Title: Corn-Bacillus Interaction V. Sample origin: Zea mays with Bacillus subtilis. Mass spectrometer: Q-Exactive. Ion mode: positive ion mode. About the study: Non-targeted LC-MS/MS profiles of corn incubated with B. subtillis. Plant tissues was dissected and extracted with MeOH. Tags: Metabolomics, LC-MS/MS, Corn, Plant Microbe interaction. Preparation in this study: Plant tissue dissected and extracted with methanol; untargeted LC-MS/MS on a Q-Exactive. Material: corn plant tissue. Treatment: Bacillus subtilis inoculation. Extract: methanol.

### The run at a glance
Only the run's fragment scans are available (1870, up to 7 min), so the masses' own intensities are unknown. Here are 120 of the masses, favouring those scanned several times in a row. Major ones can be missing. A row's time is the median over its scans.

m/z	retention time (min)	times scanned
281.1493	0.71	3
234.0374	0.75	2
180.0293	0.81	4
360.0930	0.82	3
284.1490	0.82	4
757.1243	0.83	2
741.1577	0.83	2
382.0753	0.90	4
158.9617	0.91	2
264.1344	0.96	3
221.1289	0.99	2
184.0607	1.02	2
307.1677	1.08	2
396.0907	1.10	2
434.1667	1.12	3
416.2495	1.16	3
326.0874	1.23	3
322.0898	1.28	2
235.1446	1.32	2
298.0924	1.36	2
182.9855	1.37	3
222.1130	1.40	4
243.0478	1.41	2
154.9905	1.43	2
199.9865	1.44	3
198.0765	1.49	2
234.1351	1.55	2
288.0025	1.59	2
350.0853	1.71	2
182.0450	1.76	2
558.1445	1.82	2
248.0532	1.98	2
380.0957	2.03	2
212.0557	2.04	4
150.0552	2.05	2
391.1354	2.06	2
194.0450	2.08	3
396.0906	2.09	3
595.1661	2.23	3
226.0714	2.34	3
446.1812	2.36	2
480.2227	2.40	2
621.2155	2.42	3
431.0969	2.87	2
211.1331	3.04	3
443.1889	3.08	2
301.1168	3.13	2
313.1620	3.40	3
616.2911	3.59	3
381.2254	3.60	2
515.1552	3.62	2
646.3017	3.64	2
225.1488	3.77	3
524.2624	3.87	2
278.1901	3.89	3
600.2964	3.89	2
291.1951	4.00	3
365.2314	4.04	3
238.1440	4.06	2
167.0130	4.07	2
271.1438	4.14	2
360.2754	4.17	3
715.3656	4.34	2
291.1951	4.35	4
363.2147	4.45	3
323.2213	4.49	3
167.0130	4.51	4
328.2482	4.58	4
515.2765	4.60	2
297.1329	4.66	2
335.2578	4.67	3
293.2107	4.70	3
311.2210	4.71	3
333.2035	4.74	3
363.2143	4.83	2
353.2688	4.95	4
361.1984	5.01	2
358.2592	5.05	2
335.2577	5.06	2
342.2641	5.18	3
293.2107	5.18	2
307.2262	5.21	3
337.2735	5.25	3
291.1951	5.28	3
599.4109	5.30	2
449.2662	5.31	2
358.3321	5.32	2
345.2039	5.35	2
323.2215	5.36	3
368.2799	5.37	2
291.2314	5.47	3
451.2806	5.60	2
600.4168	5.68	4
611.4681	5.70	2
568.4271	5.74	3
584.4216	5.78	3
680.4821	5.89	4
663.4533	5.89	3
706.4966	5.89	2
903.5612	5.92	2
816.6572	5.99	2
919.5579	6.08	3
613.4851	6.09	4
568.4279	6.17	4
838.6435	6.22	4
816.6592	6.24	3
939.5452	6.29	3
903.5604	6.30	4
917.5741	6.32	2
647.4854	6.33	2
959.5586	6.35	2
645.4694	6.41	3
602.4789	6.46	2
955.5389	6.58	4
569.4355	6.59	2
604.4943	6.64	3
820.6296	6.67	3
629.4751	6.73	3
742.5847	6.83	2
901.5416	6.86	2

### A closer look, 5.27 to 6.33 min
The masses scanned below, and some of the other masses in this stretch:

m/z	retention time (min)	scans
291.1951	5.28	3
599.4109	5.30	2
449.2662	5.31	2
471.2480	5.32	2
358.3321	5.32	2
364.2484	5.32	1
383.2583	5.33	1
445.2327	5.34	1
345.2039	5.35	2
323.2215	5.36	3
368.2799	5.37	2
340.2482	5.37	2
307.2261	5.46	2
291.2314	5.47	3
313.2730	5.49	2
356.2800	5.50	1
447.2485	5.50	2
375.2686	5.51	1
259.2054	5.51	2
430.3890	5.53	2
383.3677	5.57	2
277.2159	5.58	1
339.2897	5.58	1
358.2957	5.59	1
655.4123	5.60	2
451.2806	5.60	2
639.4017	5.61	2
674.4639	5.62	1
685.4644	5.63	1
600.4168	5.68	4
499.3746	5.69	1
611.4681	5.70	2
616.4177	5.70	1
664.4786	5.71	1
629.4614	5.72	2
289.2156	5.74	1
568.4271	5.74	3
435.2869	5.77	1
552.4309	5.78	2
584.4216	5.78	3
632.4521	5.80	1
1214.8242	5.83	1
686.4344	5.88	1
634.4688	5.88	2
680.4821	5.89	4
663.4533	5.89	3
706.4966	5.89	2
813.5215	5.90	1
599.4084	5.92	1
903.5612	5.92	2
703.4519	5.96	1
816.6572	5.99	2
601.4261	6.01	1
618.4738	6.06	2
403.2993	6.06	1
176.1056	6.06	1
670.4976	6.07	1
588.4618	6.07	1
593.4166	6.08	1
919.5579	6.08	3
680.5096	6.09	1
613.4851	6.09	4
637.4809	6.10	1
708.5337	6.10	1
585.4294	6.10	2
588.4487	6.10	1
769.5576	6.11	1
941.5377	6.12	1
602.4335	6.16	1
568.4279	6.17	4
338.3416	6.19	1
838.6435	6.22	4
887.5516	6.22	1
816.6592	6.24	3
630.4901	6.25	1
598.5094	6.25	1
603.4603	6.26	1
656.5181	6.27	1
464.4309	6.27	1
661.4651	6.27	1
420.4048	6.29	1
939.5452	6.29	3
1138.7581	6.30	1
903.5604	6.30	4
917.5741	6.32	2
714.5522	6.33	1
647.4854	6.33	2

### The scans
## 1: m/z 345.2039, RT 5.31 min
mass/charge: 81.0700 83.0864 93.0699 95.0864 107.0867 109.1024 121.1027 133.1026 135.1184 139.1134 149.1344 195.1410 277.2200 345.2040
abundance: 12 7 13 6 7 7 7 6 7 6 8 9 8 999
Ion formula C19H30NaO4+; adduct and structure open. This scan alone may not settle the call.

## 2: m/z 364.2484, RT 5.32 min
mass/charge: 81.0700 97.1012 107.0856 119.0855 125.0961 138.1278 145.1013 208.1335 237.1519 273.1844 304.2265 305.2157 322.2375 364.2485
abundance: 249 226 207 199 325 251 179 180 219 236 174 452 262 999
Ion formula C21H34NO4+; adduct and structure open. (p = 0.96).
Peak formulas, by exact mass:
364.2485 = C21H34NO4+ (precursor)
322.2375 = C19H32NO3+ (loss of C2H2O)
304.2265 = C19H30NO2+ (loss of C2H4O2)
273.1844 = C18H25O2+ (loss of C3H9NO2)
208.1335 = C12H18NO2+ (loss of C9H16O2)
145.1013 = C11H13+
138.1278 = C9H16N+
125.0961 = C8H13O+
119.0855 = C9H11+
107.0856 = C8H11+
97.1012 = C7H13+
81.0700 = C6H9+

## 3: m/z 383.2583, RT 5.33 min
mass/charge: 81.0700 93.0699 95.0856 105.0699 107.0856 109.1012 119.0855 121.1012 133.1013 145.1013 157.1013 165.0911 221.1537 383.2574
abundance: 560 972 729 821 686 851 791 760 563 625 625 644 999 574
Likely formula C25H34O3 ([M+H]+, ion C25H35O3+). (p = 0.72).
Peak formulas, by exact mass:
383.2574 = C25H35O3+ (precursor)
221.1537 = C14H21O2+ (loss of C11H14O)
165.0911 = C10H13O2+
157.1013 = C12H13+
145.1013 = C11H13+
133.1013 = C10H13+
121.1012 = C9H13+
119.0855 = C9H11+
109.1012 = C8H13+
107.0856 = C8H11+
105.0699 = C8H9+
95.0856 = C7H11+
93.0699 = C7H9+
81.0700 = C6H9+
Possible structures for C25H34O3 [M+H]+ (probability):
5,6-epoxy-3-hydroxy-5,6-dihydro-12'-apo-beta-caroten-12'-al, CC(C=O)=CC=CC=C(C)C=CC=C(C)C=CC12OC1(C)CC(O)CC2(C)C: 0.25
CC(C=O)=CC=CC=C(C)C=CC=C(C)C=C=C1C(C)(C)CC(O)CC1(C)O: 0.04
CC(C=CC=C(C)C=CC1=C(C)C(=O)C(O)CC1(C)C)=CC=CC=C(C)CO (in silico): 0.03
other: 0.68

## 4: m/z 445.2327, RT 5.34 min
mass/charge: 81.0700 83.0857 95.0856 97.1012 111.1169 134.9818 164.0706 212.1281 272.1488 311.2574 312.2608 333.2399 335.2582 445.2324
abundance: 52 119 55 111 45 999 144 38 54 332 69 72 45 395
Likely formula C20H39O7P ([M+Na]+, ion C20H39NaO7P+). (p = 0.81).
Peak formulas, by exact mass:
445.2324 = C20H39NaO7P+ (precursor)
333.2399 = C19H34NaO3+ (loss of CH5O4P)
134.9818 = CH5NaO4P+
111.1169 = C8H15+
97.1012 = C7H13+
95.0856 = C7H11+
83.0857 = C6H11+
81.0700 = C6H9+
Possible structures for C20H39O7P [M+Na]+ (probability):
CCCCCCC=CCCCCCCCC(=O)OCC(O)COP(=O)(O)OC (in silico): 0.12
other: 0.88

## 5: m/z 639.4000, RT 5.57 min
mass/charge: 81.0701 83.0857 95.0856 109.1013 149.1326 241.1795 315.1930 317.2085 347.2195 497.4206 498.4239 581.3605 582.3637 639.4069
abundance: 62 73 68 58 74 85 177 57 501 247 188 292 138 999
Ion formula probably C40H56NaO5+. This scan alone may not settle the call. (p = 0.61).
Peak formulas, by exact mass:
639.4069 = C40H56NaO5+ (precursor)
498.4239 = C37H54+•
317.2085 = C18H30NaO3+
315.1930 = C18H28NaO3+
241.1795 = C14H25O3+
149.1326 = C11H17+
109.1013 = C8H13+
95.0856 = C7H11+
83.0857 = C6H11+
81.0701 = C6H9+

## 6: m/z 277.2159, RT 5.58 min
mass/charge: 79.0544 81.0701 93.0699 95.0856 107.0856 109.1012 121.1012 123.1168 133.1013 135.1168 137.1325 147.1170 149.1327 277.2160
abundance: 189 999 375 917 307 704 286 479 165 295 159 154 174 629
Ion formula C18H29O2+; adduct and structure open. Possibly formed in the source. (p = 1.00).
Peak formulas, by exact mass:
277.2160 = C18H29O2+ (precursor)
149.1327 = C11H17+ (loss of C7H12O2)
147.1170 = C11H15+ (loss of C7H14O2)
137.1325 = C10H17+ (loss of C8H12O2)
135.1168 = C10H15+ (loss of C8H14O2)
133.1013 = C10H13+ (loss of C8H16O2)
123.1168 = C9H15+ (loss of C9H14O2)
121.1012 = C9H13+ (loss of C9H16O2)
109.1012 = C8H13+ (loss of C10H16O2)
107.0856 = C8H11+ (loss of C10H18O2)
95.0856 = C7H11+ (loss of C11H18O2)
93.0699 = C7H9+ (loss of C11H20O2)
81.0701 = C6H9+ (loss of C12H20O2)
79.0544 = C6H7+ (loss of C12H22O2)

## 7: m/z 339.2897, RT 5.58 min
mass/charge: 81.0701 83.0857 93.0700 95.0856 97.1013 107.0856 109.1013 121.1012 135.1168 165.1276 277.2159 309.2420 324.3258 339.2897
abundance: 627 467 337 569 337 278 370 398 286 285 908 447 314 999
Ion formula C21H39O3+; adduct and structure open. (p = 1.00).
Peak formulas, by exact mass:
339.2897 = C21H39O3+ (precursor)
309.2420 = C19H33O3+ (loss of C2H6)
277.2159 = C18H29O2+
165.1276 = C11H17O+ (loss of C10H22O2)
135.1168 = C10H15+
121.1012 = C9H13+
109.1013 = C8H13+
107.0856 = C8H11+
97.1013 = C7H13+
95.0856 = C7H11+
93.0700 = C7H9+
83.0857 = C6H11+
81.0701 = C6H9+

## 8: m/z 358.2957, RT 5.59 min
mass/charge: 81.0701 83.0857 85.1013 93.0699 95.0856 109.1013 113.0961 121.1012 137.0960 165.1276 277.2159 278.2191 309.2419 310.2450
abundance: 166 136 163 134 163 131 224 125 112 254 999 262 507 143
Likely formula C20H36O4 ([M+NH4]+, ion C20H40NO4+). (p = 0.96).
Peak formulas, by exact mass:
309.2419 = C19H33O3+
277.2159 = C18H29O2+
165.1276 = C11H17O+
137.0960 = C9H13O+
121.1012 = C9H13+
113.0961 = C7H13O+
109.1013 = C8H13+
95.0856 = C7H11+
93.0699 = C7H9+
85.1013 = C6H13+
83.0857 = C6H11+
81.0701 = C6H9+
Possible structures for C20H36O4 [M+NH4]+ (probability):
dimethyl (E)-octadec-9-enedioate, COC(=O)CCCCCCCC=CCCCCCCCC(=O)OC: 0.10
other: 0.90

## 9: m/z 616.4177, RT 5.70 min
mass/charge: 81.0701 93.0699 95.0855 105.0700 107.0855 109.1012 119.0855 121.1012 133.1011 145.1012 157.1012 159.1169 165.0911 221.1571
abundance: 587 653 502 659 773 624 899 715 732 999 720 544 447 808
Small ions: 159.1169 C12H15+, 157.1012 C12H13+, 145.1012 C11H13+, 133.1011 C10H13+, 121.1012 C9H13+, 119.0855 C9H11+, 109.1012 C8H13+, 107.0855 C8H11+, 105.0700 C8H9+, 95.0855 C7H11+, 93.0699 C7H9+, 81.0701 C6H9+.

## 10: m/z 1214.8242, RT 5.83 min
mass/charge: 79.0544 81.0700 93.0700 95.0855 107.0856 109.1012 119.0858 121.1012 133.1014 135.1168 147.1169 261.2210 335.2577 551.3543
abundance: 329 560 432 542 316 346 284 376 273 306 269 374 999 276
Small ions: 147.1169 C11H15+, 135.1168 C10H15+, 133.1014 C10H13+, 121.1012 C9H13+, 119.0858 C9H11+, 109.1012 C8H13+, 107.0856 C8H11+, 95.0855 C7H11+, 93.0700 C7H9+, 81.0700 C6H9+, 79.0544 C6H7+.

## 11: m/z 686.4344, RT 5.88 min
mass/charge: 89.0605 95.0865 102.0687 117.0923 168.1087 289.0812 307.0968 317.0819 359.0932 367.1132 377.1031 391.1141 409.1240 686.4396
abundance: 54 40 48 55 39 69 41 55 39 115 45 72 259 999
Small ions: 95.0865 C7H11+, 89.0605 C4H9O2+. Commonly read as 89.0605 (polyethylene glycol unit), though other structures fit.

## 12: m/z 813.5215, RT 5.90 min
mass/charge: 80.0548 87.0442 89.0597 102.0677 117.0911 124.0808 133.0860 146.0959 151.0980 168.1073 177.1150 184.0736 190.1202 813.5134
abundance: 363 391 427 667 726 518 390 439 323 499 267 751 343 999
Small ions: 146.0959 C10H12N+, 89.0597 C4H9O2+, 87.0442 C4H7O2+. Commonly read as 89.0597 (polyethylene glycol unit), though other structures fit.

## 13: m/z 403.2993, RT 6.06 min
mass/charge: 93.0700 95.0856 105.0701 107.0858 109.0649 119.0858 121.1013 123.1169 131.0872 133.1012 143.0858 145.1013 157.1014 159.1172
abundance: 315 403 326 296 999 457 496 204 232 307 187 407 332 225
Formula candidates: C29H39O+ 0.57. Assuming C29H39O+: fragment formulas: 159.1172 C12H15+, 157.1014 C12H13+, 145.1013 C11H13+, 143.0858 C11H11+, 133.1012 C10H13+, 123.1169 C9H15+, 121.1013 C9H13+, 119.0858 C9H11+, 109.0649 C7H9O+, 107.0858 C8H11+, 105.0701 C8H9+, 95.0856 C7H11+, 93.0700 C7H9+.

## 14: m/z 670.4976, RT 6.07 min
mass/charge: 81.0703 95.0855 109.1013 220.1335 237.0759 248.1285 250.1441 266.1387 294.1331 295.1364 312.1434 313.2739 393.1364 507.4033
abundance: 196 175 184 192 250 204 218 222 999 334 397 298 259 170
Small ions: 109.1013 C8H13+, 95.0855 C7H11+, 81.0703 C6H9+.

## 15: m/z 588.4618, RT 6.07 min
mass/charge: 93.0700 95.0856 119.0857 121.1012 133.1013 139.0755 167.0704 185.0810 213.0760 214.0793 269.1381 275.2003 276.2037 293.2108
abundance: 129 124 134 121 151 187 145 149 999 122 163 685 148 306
Small ions: 133.1013 C10H13+, 121.1012 C9H13+, 119.0857 C9H11+, 95.0856 C7H11+, 93.0700 C7H9+.

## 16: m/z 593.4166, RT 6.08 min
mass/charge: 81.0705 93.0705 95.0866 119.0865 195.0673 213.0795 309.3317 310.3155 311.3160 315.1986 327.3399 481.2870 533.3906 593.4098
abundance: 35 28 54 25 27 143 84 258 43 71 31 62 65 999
Small ions: 119.0865 C9H11+, 95.0866 C7H11+, 93.0705 C7H9+, 81.0705 C6H9+.

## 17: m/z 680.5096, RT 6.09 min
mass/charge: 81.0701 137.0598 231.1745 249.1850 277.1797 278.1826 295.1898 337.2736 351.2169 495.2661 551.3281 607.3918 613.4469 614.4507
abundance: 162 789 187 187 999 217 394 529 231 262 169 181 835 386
Likely formula C39H66O8 ([M+NH4]+, ion C39H70NO8+). (p = 0.73).
Peak formulas, by exact mass:
613.4469 = C38H61O6+
351.2169 = C20H31O5+
337.2736 = C21H37O3+
295.1898 = C17H27O4+
277.1797 = C17H25O3+
249.1850 = C16H25O2+
231.1745 = C16H23O+
137.0598 = C8H9O2+
81.0701 = C6H9+

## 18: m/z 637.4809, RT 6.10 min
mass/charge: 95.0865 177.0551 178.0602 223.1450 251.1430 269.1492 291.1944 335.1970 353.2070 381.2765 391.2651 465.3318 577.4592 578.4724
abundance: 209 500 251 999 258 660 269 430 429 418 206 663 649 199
Losses from the precursor: C2H4O2 to 577.4592. Small ions: 95.0865 C7H11+.

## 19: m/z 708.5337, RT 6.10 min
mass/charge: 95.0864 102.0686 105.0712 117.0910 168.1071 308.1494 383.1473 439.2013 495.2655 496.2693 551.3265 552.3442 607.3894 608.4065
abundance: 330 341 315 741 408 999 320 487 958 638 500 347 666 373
Small ions: 95.0864 C7H11+.

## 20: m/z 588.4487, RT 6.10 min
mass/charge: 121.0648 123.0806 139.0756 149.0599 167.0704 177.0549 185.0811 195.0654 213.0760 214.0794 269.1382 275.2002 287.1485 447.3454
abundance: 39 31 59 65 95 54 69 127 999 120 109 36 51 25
Likely formula C32H58O8 ([M+NH4]+, ion C32H62NO8+). This scan alone may not settle the call. (p = 0.81).
Peak formulas, by exact mass:
287.1485 = C14H23O6+
269.1382 = C14H21O5+
213.0760 = C10H13O5+
195.0654 = C10H11O4+
185.0811 = C9H13O4+
177.0549 = C10H9O3+
167.0704 = C9H11O3+
149.0599 = C9H9O2+
139.0756 = C8H11O2+
Possible structures for C32H58O8 [M+NH4]+ (probability):
tris(2-ethylhexyl) 2-acetyloxypropane-1,2,3-tricarboxylate, CCCCC(CC)COC(=O)CC(CC(=O)OCC(CC)CCCC)(OC(C)=O)C(=O)OCC(CC)CCCC: 0.20
other: 0.80

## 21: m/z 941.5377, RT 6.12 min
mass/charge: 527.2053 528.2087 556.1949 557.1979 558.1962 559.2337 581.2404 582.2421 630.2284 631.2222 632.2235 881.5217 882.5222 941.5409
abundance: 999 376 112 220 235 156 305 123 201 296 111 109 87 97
Ion formula probably C55H74N4NaO8+. Another ion of the same compound would help confirm this. (p = 0.60).
Peak formulas, by exact mass:
941.5409 = C55H74N4NaO8+ (precursor)
631.2222 = C36H34NNaO8+•

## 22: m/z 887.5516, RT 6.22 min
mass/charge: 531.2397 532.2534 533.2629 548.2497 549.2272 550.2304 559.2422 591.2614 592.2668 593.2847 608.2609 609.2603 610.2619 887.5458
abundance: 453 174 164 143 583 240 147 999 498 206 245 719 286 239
Not annotated.

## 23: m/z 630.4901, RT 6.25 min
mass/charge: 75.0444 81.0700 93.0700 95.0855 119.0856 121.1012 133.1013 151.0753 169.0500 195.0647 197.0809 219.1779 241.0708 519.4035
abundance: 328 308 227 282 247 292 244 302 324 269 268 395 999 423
Ion formula probably C35H68NO8+. This scan alone may not settle the call. (p = 0.59).
Peak formulas, by exact mass:
519.4035 = C32H55O5+
241.0708 = C11H13O6+
197.0809 = C10H13O4+
195.0647 = C10H11O4+
169.0500 = C8H9O4+
151.0753 = C9H11O2+
133.1013 = C10H13+
121.1012 = C9H13+
119.0856 = C9H11+
95.0855 = C7H11+
93.0700 = C7H9+
81.0700 = C6H9+
75.0444 = C3H7O2+

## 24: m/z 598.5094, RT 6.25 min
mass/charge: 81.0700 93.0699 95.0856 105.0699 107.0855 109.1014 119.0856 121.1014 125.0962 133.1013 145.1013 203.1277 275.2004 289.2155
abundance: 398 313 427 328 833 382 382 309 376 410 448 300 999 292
Small ions: 145.1013 C11H13+, 133.1013 C10H13+, 121.1014 C9H13+, 119.0856 C9H11+, 109.1014 C8H13+, 107.0855 C8H11+, 105.0699 C8H9+, 95.0856 C7H11+, 93.0699 C7H9+, 81.0700 C6H9+.

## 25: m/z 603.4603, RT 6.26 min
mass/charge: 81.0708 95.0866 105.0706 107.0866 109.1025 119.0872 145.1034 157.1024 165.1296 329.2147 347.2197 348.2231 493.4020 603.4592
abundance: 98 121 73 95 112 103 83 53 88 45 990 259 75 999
Likely formula C35H64O6 ([M+Na]+, ion C35H64NaO6+). (p = 0.78).
Peak formulas, by exact mass:
603.4592 = C35H64NaO6+ (precursor)
347.2197 = C19H32NaO4+
107.0866 = C8H11+
105.0706 = C8H9+
95.0866 = C7H11+
81.0708 = C6H9+

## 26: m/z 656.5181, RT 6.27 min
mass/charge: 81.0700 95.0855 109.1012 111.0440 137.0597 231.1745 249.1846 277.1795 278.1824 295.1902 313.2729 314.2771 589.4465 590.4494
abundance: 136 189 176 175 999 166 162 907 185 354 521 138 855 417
Small ions: 109.1012 C8H13+, 95.0855 C7H11+, 81.0700 C6H9+.

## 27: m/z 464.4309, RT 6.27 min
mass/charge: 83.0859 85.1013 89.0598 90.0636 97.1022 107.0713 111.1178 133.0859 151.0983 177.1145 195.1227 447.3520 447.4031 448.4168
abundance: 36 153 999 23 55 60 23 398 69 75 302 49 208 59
[M+NH4]+ of C26H54O5; a weak lead is 2-[2-[2-(2-octadecoxyethoxy)ethoxy]ethoxy]ethanol, CCCCCCCCCCCCCCCCCCOCCOCCOCCOCCO or something close to it. (p = 0.69). Class: Organooxygen compounds.
Peak formulas, by exact mass:
447.4031 = C26H55O5+ (loss of NH3)
195.1227 = C8H19O5+
107.0713 = C4H11O3+
97.1022 = C7H13+
85.1013 = C6H13+

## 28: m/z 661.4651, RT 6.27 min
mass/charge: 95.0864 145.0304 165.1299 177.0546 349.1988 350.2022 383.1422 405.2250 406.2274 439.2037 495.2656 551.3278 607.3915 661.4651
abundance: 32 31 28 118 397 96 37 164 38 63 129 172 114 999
Ion formula probably C37H66NaO8+. (p = 0.68).
Peak formulas, by exact mass:
661.4651 = C37H66NaO8+ (precursor)
405.2250 = C21H34NaO6+
177.0546 = C10H9O3+
95.0864 = C7H11+
Possible structures for C37H66O8 [M+Na]+ (probability):
CCCCCCCCCCCCCCCC(=O)OCC(O)COC(=O)CC=CCC1C(O)CC(O)C1C=CC(O)CCCCC: 0.24
CCCCCC(O)C=CC1C(O)CC(O)C1CC=CCC(=O)OCC(O)COC(=O)CCCCCCCCCCCCC(C)C: 0.13
other: 0.63

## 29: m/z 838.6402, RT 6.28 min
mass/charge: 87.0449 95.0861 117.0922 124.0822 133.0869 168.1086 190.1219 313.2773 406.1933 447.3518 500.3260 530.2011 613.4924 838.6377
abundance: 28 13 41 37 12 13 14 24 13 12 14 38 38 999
Ion formula probably C46H89NNaO10+. Another ion of the same compound would help confirm this. (p = 0.81).
Peak formulas, by exact mass:
838.6377 = C46H89NNaO10+ (precursor)
447.3518 = C31H45NO+•
313.2773 = C22H35N+•
190.1219 = C12H16NO+
95.0861 = C7H11+
87.0449 = C4H7O2+

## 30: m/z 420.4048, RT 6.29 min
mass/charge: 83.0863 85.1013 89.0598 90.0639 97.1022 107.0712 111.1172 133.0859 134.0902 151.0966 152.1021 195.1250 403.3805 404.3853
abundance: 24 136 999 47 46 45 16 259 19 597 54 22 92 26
[M+NH4]+ of C24H50O4; a weak lead is 2-[2-(2-octadecoxyethoxy)ethoxy]ethanol, CCCCCCCCCCCCCCCCCCOCCOCCOCCO or something close to it. (p = 0.66). Class: Organooxygen compounds.
Peak formulas, by exact mass:
403.3805 = C24H51O4+ (loss of NH3)
151.0966 = C6H15O4+
107.0712 = C4H11O3+
97.1022 = C7H13+
85.1013 = C6H13+

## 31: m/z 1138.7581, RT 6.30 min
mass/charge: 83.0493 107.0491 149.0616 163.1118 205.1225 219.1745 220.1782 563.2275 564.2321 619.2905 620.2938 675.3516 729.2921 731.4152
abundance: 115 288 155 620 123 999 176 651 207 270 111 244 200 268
Ion formula probably C69H104NO12+. (p = 0.55).
Peak formulas, by exact mass:
731.4152 = C44H59O9+
729.2921 = C41H45O12+
675.3516 = C40H51O9+
219.1745 = C15H23O+
205.1225 = C13H17O2+
163.1118 = C11H15O+
107.0491 = C7H7O+
83.0493 = C5H7O+
Possible structures for C69H100O12 [M+NH4]+ (probability):
CC(C)(C)c1cc(CCC(=O)OC(OC(=O)CCc2cc(C(C)(C)C)c(O)c(C(C)(C)C)c2)(OC(=O)CCc2cc(C(C)(C)C)c(O)c(C(C)(C)C)c2)OC(=O)CCc2cc(C(C)(C)C)c(O)c(C(C)(C)C)c2)cc(C(C)(C)C)c1O: 0.11
CC(C)(C)c1cc(CCC(=O)OCC(COC(=O)CCc2cc(C(C)(C)C)c(O)c(C(C)(C)C)c2)(COC(=O)CCc2cc(C(C)(C)C)c(O)c(C(C)(C)C)c2)COC(=O)CCc2cc(C(C)(C)C)c(O)c(C(C)(C)C)c2)ccc1O: 0.09
other: 0.80

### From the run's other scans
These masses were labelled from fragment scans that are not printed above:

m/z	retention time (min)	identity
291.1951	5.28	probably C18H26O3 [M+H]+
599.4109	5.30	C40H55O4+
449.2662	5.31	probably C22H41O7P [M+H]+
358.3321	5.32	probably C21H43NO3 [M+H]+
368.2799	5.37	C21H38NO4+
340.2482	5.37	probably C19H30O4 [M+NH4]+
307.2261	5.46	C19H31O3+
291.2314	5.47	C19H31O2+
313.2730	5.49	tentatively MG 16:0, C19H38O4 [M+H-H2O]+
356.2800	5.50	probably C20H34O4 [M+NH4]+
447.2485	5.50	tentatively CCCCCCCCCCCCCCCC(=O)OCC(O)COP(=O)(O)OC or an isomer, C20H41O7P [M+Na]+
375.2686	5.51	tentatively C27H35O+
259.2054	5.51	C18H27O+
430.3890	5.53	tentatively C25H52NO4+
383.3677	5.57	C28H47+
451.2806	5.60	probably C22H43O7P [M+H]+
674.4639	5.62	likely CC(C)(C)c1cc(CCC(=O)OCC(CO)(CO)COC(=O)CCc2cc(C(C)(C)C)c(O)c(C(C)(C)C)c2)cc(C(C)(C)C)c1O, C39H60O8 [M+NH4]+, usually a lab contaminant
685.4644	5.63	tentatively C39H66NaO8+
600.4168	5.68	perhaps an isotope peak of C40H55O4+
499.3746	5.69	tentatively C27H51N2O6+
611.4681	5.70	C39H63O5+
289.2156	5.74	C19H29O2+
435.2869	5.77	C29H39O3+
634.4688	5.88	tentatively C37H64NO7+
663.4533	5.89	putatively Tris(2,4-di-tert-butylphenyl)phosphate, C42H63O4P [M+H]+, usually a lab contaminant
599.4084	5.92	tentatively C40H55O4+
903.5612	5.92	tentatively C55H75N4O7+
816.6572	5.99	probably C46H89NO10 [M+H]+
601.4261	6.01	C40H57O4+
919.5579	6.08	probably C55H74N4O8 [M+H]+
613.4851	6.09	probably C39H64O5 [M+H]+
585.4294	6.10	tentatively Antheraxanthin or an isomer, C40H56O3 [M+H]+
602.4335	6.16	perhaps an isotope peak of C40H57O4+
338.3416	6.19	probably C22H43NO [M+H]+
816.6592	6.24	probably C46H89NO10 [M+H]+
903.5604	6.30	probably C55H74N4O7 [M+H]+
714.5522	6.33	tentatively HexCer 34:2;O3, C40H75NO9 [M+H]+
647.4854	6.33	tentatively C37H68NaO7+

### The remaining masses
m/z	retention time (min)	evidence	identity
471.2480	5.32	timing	probably [M+Na]+ of the molecule that gives 449.2662 (C22H41O7P)
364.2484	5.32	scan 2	C21H34NO4+
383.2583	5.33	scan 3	probably C25H34O3 [M+H]+
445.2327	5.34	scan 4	probably C20H39O7P [M+Na]+
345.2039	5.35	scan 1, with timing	probably [M+Na]+ of the molecule that gives 340.2482 (C19H30O4)
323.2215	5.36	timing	probably [M+H]+ of the molecule that gives 340.2482 (C19H30O4)
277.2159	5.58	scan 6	C18H29O2+
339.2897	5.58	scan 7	C21H39O3+
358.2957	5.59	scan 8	probably C20H36O4 [M+NH4]+
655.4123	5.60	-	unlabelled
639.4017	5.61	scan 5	tentatively C40H56NaO5+
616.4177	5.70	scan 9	unlabelled
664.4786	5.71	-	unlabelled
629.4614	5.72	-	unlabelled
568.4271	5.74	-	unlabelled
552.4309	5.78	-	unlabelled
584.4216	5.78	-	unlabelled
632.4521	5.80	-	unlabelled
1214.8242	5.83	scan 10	unlabelled
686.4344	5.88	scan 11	unlabelled
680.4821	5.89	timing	probably [M+NH4]+ of the molecule that gives 663.4533 (putatively Tris(2,4-di-tert-butylphenyl)phosphate), usually a lab contaminant
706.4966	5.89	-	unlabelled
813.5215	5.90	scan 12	unlabelled
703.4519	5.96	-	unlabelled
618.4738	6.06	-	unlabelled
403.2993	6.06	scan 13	unlabelled
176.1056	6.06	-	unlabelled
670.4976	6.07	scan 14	unlabelled
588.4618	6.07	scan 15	unlabelled
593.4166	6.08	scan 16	unlabelled
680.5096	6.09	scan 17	probably C39H66O8 [M+NH4]+
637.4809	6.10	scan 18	unlabelled
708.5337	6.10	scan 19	unlabelled
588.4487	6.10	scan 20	probably C32H58O8 [M+NH4]+
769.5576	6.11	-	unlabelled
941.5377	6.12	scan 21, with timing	probably [M+Na]+ of the molecule that gives 919.5579 (C55H74N4O8)
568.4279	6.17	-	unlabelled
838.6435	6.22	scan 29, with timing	probably [M+Na]+ of the molecule that gives 816.6592 (C46H89NO10)
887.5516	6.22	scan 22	unlabelled
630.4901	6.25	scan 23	tentatively C35H68NO8+
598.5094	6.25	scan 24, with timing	probably [M+NH4]+ of the molecule that gives 603.4603 (C35H64O6)
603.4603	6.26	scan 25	probably C35H64O6 [M+Na]+
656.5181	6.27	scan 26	unlabelled
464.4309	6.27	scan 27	tentatively 2-[2-[2-(2-octadecoxyethoxy)ethoxy]ethoxy]ethanol or an isomer, C26H54O5 [M+NH4]+, usually a lab contaminant
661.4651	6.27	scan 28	tentatively C37H66NaO8+
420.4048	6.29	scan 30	tentatively 2-[2-(2-octadecoxyethoxy)ethoxy]ethanol or an isomer, C24H50O4 [M+NH4]+, usually a lab contaminant
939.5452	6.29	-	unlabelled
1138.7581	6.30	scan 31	tentatively C69H104NO12+
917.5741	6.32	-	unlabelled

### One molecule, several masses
- At 5.31 min, 2 masses probably come from one molecule, C22H41O7P: 449.2662 [M+H]+ and 471.2480 [M+Na]+.
- At 5.37 min, 3 masses probably come from one molecule, C19H30O4: 340.2482 [M+NH4]+, 323.2215 [M+H]+ and 345.2039 [M+Na]+.
- At 5.89 min, 2 masses probably come from one molecule, putatively Tris(2,4-di-tert-butylphenyl)phosphate (C42H63O4P), usually a lab contaminant: 663.4533 [M+H]+ and 680.4821 [M+NH4]+.
- At 6.08 min, 2 masses probably come from one molecule, C55H74N4O8: 919.5579 [M+H]+ and 941.5377 [M+Na]+.
- At 6.24 min, 2 masses probably come from one molecule, C46H89NO10: 816.6592 [M+H]+ and 838.6435 [M+Na]+.
- At 6.26 min, 2 masses probably come from one molecule, C35H64O6: 603.4603 [M+Na]+ and 598.5094 [M+NH4]+.